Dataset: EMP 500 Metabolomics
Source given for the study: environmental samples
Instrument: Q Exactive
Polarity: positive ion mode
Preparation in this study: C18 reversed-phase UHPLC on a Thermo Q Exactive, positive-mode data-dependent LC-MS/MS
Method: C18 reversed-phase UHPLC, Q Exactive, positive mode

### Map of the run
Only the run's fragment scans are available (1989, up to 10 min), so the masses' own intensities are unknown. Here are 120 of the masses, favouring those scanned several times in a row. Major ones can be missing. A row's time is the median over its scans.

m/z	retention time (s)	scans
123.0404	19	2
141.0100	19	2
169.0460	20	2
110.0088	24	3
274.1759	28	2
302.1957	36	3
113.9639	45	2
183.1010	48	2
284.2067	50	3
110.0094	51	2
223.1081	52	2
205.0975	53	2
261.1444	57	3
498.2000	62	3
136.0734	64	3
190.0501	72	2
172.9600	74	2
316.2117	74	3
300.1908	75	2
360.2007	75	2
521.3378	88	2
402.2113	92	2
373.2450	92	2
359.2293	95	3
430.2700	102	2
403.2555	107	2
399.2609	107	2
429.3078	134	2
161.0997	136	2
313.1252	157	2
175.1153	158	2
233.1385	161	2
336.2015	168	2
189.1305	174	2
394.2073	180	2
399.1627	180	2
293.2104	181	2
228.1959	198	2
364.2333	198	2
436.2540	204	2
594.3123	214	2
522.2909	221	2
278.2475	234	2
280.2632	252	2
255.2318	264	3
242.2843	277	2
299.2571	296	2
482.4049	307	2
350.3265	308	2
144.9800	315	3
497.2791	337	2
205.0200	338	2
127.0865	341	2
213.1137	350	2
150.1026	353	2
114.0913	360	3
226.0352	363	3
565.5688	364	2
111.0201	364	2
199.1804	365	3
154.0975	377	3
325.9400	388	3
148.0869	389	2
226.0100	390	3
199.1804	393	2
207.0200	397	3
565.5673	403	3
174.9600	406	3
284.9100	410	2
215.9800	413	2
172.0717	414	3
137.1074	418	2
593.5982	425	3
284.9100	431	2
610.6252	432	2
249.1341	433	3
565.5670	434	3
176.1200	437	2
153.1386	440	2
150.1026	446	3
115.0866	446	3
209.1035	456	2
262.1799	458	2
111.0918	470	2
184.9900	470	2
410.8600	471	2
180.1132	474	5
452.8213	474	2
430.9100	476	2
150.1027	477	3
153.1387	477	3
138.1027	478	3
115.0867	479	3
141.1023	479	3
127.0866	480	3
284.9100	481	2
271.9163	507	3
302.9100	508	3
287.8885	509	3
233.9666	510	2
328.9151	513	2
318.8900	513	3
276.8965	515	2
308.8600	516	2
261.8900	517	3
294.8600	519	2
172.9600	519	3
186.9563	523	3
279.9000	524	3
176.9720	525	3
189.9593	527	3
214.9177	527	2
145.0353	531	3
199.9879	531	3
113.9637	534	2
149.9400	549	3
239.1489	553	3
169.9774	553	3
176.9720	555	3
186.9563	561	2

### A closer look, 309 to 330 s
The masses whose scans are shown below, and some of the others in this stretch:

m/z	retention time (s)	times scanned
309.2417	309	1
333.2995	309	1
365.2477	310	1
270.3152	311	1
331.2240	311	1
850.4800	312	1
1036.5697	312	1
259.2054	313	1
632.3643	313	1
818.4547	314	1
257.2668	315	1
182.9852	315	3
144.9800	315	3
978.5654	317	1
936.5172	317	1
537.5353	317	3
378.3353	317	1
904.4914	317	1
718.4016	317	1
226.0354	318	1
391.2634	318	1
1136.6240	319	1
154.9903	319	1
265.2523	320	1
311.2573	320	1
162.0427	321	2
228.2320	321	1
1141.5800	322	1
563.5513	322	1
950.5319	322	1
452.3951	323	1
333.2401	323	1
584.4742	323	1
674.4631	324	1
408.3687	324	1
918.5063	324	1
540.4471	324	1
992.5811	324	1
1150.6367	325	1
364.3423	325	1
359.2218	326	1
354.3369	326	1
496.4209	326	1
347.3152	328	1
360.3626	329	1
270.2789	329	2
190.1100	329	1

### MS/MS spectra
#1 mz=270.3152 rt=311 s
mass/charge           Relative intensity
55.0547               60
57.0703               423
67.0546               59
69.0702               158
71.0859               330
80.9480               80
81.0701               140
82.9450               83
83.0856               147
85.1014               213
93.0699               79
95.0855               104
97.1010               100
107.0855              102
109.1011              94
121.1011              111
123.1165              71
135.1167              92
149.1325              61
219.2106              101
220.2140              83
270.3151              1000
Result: The ion is C18H40N+. Estimated probability 1.00. Class: Organonitrogen compounds.
Peak assignments: 270.3151 C18H40N+ precursor; 97.1010 C7H13+; 85.1014 C6H13+; 83.0856 C6H11+; 71.0859 C5H11+; 69.0702 C5H9+; 57.0703 C4H9+; 55.0547 C4H7+

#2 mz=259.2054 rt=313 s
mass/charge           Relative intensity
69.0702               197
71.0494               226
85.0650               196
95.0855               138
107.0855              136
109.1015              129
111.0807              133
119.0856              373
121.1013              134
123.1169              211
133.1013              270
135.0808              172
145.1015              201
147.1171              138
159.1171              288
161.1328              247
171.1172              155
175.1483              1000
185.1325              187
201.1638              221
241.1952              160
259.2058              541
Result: The ion is C18H27O+. Estimated probability 1.00. Class: Prenol lipids.
Peak assignments: 259.2058 C18H27O+ precursor; 241.1952 C18H25+; 201.1638 C15H21+; 185.1325 C14H17+; 175.1483 C13H19+; 171.1172 C13H15+; 161.1328 C12H17+; 159.1171 C12H15+; 147.1171 C11H15+; 145.1015 C11H13+; 135.0808 C9H11O+; 133.1013 C10H13+; 123.1169 C9H15+; 121.1013 C9H13+; 119.0856 C9H11+; 111.0807 C7H11O+; 109.1015 C8H13+; 107.0855 C8H11+; 95.0855 C7H11+; 85.0650 C5H9O+; 71.0494 C4H7O+; 69.0702 C5H9+

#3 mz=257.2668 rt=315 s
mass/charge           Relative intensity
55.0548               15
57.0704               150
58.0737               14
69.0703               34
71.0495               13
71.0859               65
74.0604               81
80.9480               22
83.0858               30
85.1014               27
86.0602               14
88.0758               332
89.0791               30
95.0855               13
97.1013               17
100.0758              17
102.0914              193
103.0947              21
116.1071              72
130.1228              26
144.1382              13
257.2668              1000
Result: The ion is C16H34NO+. What was isolated is the M+1 isotope of that ion. Estimated probability 0.94.

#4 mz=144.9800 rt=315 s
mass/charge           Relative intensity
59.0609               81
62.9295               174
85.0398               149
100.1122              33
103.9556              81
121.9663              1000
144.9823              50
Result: Reads as inorganic or metal-containing ion. A better scan would help confirm this. Estimated probability 0.74.

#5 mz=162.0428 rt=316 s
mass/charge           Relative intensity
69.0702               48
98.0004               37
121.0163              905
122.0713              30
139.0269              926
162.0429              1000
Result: Probably not a sample metabolite as such: calcium adduct ion, CaC2H10N4O2+. Estimated probability 0.67.

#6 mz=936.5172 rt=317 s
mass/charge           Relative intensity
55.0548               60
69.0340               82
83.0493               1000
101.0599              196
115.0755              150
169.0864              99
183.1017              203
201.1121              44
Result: By mass alone: 69.0340 C4H5O+, 55.0548 C4H7+.

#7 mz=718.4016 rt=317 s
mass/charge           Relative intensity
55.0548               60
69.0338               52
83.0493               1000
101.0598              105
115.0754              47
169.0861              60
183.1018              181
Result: By mass alone: 55.0548 C4H7+. Tentative formulas, best first: C35H60NO14+, score 0.38.

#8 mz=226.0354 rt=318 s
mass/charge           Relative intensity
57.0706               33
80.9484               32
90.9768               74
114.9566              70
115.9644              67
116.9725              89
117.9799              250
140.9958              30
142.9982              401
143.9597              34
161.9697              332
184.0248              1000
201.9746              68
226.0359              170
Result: Reads as inorganic or metal-containing ion. A better scan would help confirm this. Estimated probability 0.78.

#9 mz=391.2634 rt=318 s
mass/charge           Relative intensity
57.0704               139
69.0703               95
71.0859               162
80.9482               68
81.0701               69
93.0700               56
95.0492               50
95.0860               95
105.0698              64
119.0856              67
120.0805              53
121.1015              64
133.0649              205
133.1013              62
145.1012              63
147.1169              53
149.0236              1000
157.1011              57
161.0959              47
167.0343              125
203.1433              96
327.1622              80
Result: Best ion formula, uncertain: C27H35O2+. This ion alone may not settle the call. Much of the strong signal is not assigned to this ion.

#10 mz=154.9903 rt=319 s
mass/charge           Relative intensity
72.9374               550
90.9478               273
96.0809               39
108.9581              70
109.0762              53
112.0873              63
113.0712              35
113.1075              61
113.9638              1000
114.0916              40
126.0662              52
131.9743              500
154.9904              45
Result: Reads as inorganic or metal-containing ion. Estimated probability 0.80.

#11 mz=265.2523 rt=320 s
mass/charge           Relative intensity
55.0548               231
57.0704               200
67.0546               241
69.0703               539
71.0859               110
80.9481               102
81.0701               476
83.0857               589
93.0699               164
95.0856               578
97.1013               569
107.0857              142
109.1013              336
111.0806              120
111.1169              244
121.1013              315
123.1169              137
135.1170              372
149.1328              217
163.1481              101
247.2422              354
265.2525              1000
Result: The ion is C18H33O+. Estimated probability 1.00. Class: Fatty Acyls.
Peak assignments: 265.2525 C18H33O+ precursor; 247.2422 C18H31+; 163.1481 C12H19+; 149.1328 C11H17+; 135.1170 C10H15+; 123.1169 C9H15+; 121.1013 C9H13+; 111.1169 C8H15+; 111.0806 C7H11O+; 109.1013 C8H13+; 107.0857 C8H11+; 97.1013 C7H13+; 95.0856 C7H11+; 93.0699 C7H9+; 83.0857 C6H11+; 81.0701 C6H9+; 71.0859 C5H11+; 69.0703 C5H9+; 67.0546 C5H7+; 57.0704 C4H9+; 55.0548 C4H7+

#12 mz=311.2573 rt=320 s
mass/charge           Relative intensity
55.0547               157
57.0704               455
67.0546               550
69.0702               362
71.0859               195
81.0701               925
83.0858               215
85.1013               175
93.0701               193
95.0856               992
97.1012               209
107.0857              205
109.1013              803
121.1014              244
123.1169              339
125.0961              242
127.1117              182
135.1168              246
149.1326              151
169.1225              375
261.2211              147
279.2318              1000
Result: The ion is C19H35O3+. Estimated probability 1.00. Class: Fatty Acyls.
Peak assignments: 279.2318 C18H31O2+; 261.2211 C18H29O+; 169.1225 C10H17O2+; 149.1326 C11H17+; 135.1168 C10H15+; 127.1117 C8H15O+; 125.0961 C8H13O+; 123.1169 C9H15+; 121.1014 C9H13+; 109.1013 C8H13+; 107.0857 C8H11+; 97.1012 C7H13+; 95.0856 C7H11+; 93.0701 C7H9+; 85.1013 C6H13+; 83.0858 C6H11+; 81.0701 C6H9+; 71.0859 C5H11+; 69.0702 C5H9+; 67.0546 C5H7+; 57.0704 C4H9+; 55.0547 C4H7+

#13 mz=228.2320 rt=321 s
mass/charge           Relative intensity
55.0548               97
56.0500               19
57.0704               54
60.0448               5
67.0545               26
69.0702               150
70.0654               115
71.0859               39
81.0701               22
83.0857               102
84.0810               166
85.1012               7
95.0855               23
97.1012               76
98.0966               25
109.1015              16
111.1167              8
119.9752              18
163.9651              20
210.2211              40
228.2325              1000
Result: The ion is C14H30NO+. Estimated probability 1.00.
Peak assignments: 228.2325 C14H30NO+ precursor; 210.2211 C14H28N+; 111.1167 C8H15+; 109.1015 C8H13+; 98.0966 C6H12N+; 97.1012 C7H13+; 95.0855 C7H11+; 84.0810 C5H10N+; 83.0857 C6H11+; 81.0701 C6H9+; 71.0859 C5H11+; 70.0654 C4H8N+; 69.0702 C5H9+; 67.0545 C5H7+; 57.0704 C4H9+; 56.0500 C3H6N+; 55.0548 C4H7+

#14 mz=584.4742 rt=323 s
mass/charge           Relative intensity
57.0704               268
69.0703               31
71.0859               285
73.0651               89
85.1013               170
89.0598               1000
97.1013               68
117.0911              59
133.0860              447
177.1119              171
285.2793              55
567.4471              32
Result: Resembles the [M+NH4]+ spectrum of Polidocanol (CCCCCCCCCCCCOCCOCCOCCOCCOCCOCCOCCOCCOCCO, m/z 600.4681); the precursor differs by -O. Formula C30H62O9, [M+NH4]+. Probably one oxygen fewer (a deoxy form); the site is not known. The scaffold is a hypothesis.
Peak assignments: 567.4471 C30H63O9+; 285.2793 C18H37O2+; 177.1119 C8H17O4+; 133.0860 C6H13O3+; 117.0911 C6H13O2+; 97.1013 C7H13+; 89.0598 C4H9O2+; 85.1013 C6H13+; 73.0651 C4H9O+; 71.0859 C5H11+; 69.0703 C5H9+; 57.0704 C4H9+

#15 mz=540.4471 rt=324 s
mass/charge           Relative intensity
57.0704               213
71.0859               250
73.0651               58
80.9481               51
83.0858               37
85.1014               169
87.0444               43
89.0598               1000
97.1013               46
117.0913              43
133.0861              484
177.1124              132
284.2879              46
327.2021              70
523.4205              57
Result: Likely formula C28H58O8 ([M+NH4]+, ion C28H62NO8+). Estimated probability 0.97. Class: Organooxygen compounds.
Peak assignments: 523.4205 C28H59O8+; 327.2021 C14H31O8+; 117.0913 C6H13O2+; 97.1013 C7H13+; 87.0444 C4H7O2+; 85.1014 C6H13+; 73.0651 C4H9O+; 71.0859 C5H11+; 57.0704 C4H9+
Ranked candidates for C28H58O8 [M+NH4]+: CCCCCCCCCCCCCCOCCOCCOCCOCCOCCOCCOCCO 0.48; not listed 0.52

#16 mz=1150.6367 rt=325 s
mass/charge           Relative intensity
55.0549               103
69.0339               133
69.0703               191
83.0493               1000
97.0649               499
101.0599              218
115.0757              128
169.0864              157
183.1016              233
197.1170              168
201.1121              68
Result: By mass alone: 69.0703 C5H9+, 69.0339 C4H5O+, 55.0549 C4H7+.

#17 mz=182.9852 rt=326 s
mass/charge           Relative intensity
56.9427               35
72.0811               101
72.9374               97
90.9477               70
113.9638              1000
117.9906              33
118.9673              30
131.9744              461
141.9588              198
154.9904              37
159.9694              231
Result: Reads as inorganic or metal-containing ion. Estimated probability 0.80.

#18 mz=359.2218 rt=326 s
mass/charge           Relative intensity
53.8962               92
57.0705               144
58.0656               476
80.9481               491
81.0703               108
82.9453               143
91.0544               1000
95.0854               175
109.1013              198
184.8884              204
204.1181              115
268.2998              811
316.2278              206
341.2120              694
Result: Likely formula C22H30O4 ([M+H]+, ion C22H31O4+).

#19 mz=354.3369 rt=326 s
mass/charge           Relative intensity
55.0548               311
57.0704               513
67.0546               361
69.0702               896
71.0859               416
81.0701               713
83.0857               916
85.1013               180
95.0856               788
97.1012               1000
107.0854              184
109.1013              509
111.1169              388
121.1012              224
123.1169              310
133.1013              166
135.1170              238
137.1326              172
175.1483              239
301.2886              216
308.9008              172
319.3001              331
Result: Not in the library, but it fragments like FA 22:1 amide offset by +15.9949 = +O. So [M+H]+ of C22H43NO2. Reads as an extra oxygen (hydroxylated or oxidized form). The formula is firmer than the structure.
Peak assignments: 319.3001 C22H39O+; 137.1326 C10H17+; 135.1170 C10H15+; 123.1169 C9H15+; 121.1012 C9H13+; 111.1169 C8H15+; 109.1013 C8H13+; 107.0854 C8H11+; 97.1012 C7H13+; 95.0856 C7H11+; 85.1013 C6H13+; 83.0857 C6H11+; 81.0701 C6H9+; 71.0859 C5H11+; 69.0702 C5H9+; 67.0546 C5H7+; 57.0704 C4H9+; 55.0548 C4H7+

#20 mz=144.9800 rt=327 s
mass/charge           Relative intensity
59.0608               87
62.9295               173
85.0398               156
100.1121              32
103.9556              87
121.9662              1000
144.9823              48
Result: Reads as inorganic or metal-containing ion. A better scan would help confirm this. Estimated probability 0.75.

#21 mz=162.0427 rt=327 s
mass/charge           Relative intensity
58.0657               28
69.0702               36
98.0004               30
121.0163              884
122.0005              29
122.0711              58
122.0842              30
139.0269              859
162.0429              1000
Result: Probably not a sample metabolite as such: calcium adduct ion, CaC2H10N4O2+. Estimated probability 0.67.

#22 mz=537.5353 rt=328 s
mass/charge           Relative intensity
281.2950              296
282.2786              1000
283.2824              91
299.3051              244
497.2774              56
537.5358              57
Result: [M+H]+ of C34H68N2O2; a weak lead is N-[2-(hexadecanoylamino)ethyl]hexadecanamide, CCCCCCCCCCCCCCCC(=O)NCCNC(=O)CCCCCCCCCCCCCCC or something close to it. Estimated probability 0.68. Class: Fatty Acyls.
Peak assignments: 537.5358 C34H69N2O2+ precursor; 299.3051 C18H39N2O+; 282.2786 C18H36NO+; 281.2950 C18H37N2+

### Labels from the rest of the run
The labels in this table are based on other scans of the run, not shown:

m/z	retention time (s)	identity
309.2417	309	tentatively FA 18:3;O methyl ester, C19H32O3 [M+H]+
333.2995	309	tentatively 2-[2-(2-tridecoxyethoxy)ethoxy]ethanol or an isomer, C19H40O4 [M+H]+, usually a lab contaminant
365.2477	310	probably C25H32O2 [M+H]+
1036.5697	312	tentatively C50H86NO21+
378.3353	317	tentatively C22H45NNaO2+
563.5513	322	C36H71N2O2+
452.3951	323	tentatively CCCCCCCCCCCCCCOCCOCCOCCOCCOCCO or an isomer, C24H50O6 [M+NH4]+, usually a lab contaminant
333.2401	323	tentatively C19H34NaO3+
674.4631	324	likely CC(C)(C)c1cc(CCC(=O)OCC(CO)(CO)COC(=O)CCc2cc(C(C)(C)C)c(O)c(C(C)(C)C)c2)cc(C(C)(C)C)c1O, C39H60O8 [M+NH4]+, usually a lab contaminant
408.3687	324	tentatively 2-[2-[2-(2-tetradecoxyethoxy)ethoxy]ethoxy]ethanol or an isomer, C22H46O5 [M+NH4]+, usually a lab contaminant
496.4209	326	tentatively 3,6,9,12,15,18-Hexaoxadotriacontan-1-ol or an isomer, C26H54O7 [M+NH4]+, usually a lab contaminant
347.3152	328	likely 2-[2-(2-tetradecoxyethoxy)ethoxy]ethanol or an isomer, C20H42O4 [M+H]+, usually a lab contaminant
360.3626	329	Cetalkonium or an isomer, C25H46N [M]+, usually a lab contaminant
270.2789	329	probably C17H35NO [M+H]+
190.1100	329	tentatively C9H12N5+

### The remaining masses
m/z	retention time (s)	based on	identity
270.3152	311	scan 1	C18H40N+
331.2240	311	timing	probably [M+Na]+ of the molecule that gives 309.2417 (tentatively FA 18:3;O methyl ester)
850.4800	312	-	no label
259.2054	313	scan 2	C18H27O+
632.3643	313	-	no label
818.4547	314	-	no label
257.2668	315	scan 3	perhaps an isotope peak of C16H34NO+
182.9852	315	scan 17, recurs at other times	probably an inorganic or metal-containing ion (perhaps background, or a peak's tail)
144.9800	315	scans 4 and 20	probably an inorganic or metal-containing ion
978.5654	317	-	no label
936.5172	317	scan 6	no label
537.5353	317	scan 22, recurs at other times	tentatively N-[2-(hexadecanoylamino)ethyl]hexadecanamide or an isomer, C34H68N2O2 [M+H]+, usually a lab contaminant (perhaps background, or a peak's tail)
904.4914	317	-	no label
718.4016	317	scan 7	no label
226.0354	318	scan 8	probably an inorganic or metal-containing ion
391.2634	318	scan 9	tentatively C27H35O2+ (the spectrum may be mixed)
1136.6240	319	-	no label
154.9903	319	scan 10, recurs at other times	probably an inorganic or metal-containing ion (perhaps background, or a peak's tail)
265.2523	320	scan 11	C18H33O+
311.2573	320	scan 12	C19H35O3+
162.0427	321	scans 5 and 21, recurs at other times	probably a calcium adduct ion (perhaps background, or a peak's tail)
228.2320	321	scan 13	C14H30NO+
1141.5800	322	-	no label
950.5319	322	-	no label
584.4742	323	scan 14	probably C30H62O9 [M+NH4]+, in a PEG-type series, so probably a contaminant
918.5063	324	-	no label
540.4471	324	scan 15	probably C28H58O8 [M+NH4]+, in a PEG-type series, so probably a contaminant
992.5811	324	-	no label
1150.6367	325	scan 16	no label
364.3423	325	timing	probably [M+NH4]+ of the molecule that gives 347.3152 (likely 2-[2-(2-tetradecoxyethoxy)ethoxy]ethanol or an isomer), usually a lab contaminant
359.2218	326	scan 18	probably C22H30O4 [M+H]+
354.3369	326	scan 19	probably C22H43NO2 [M+H]+

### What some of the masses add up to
- At 309 s, 2 masses probably come from one molecule, tentatively FA 18:3;O methyl ester (C19H32O3): 309.2417 [M+H]+ and 331.2240 [M+Na]+.
- At 328 s, 2 masses probably come from one molecule, likely 2-[2-(2-tetradecoxyethoxy)ethoxy]ethanol or an isomer (C20H42O4), usually a lab contaminant: 347.3152 [M+H]+ and 364.3423 [M+NH4]+.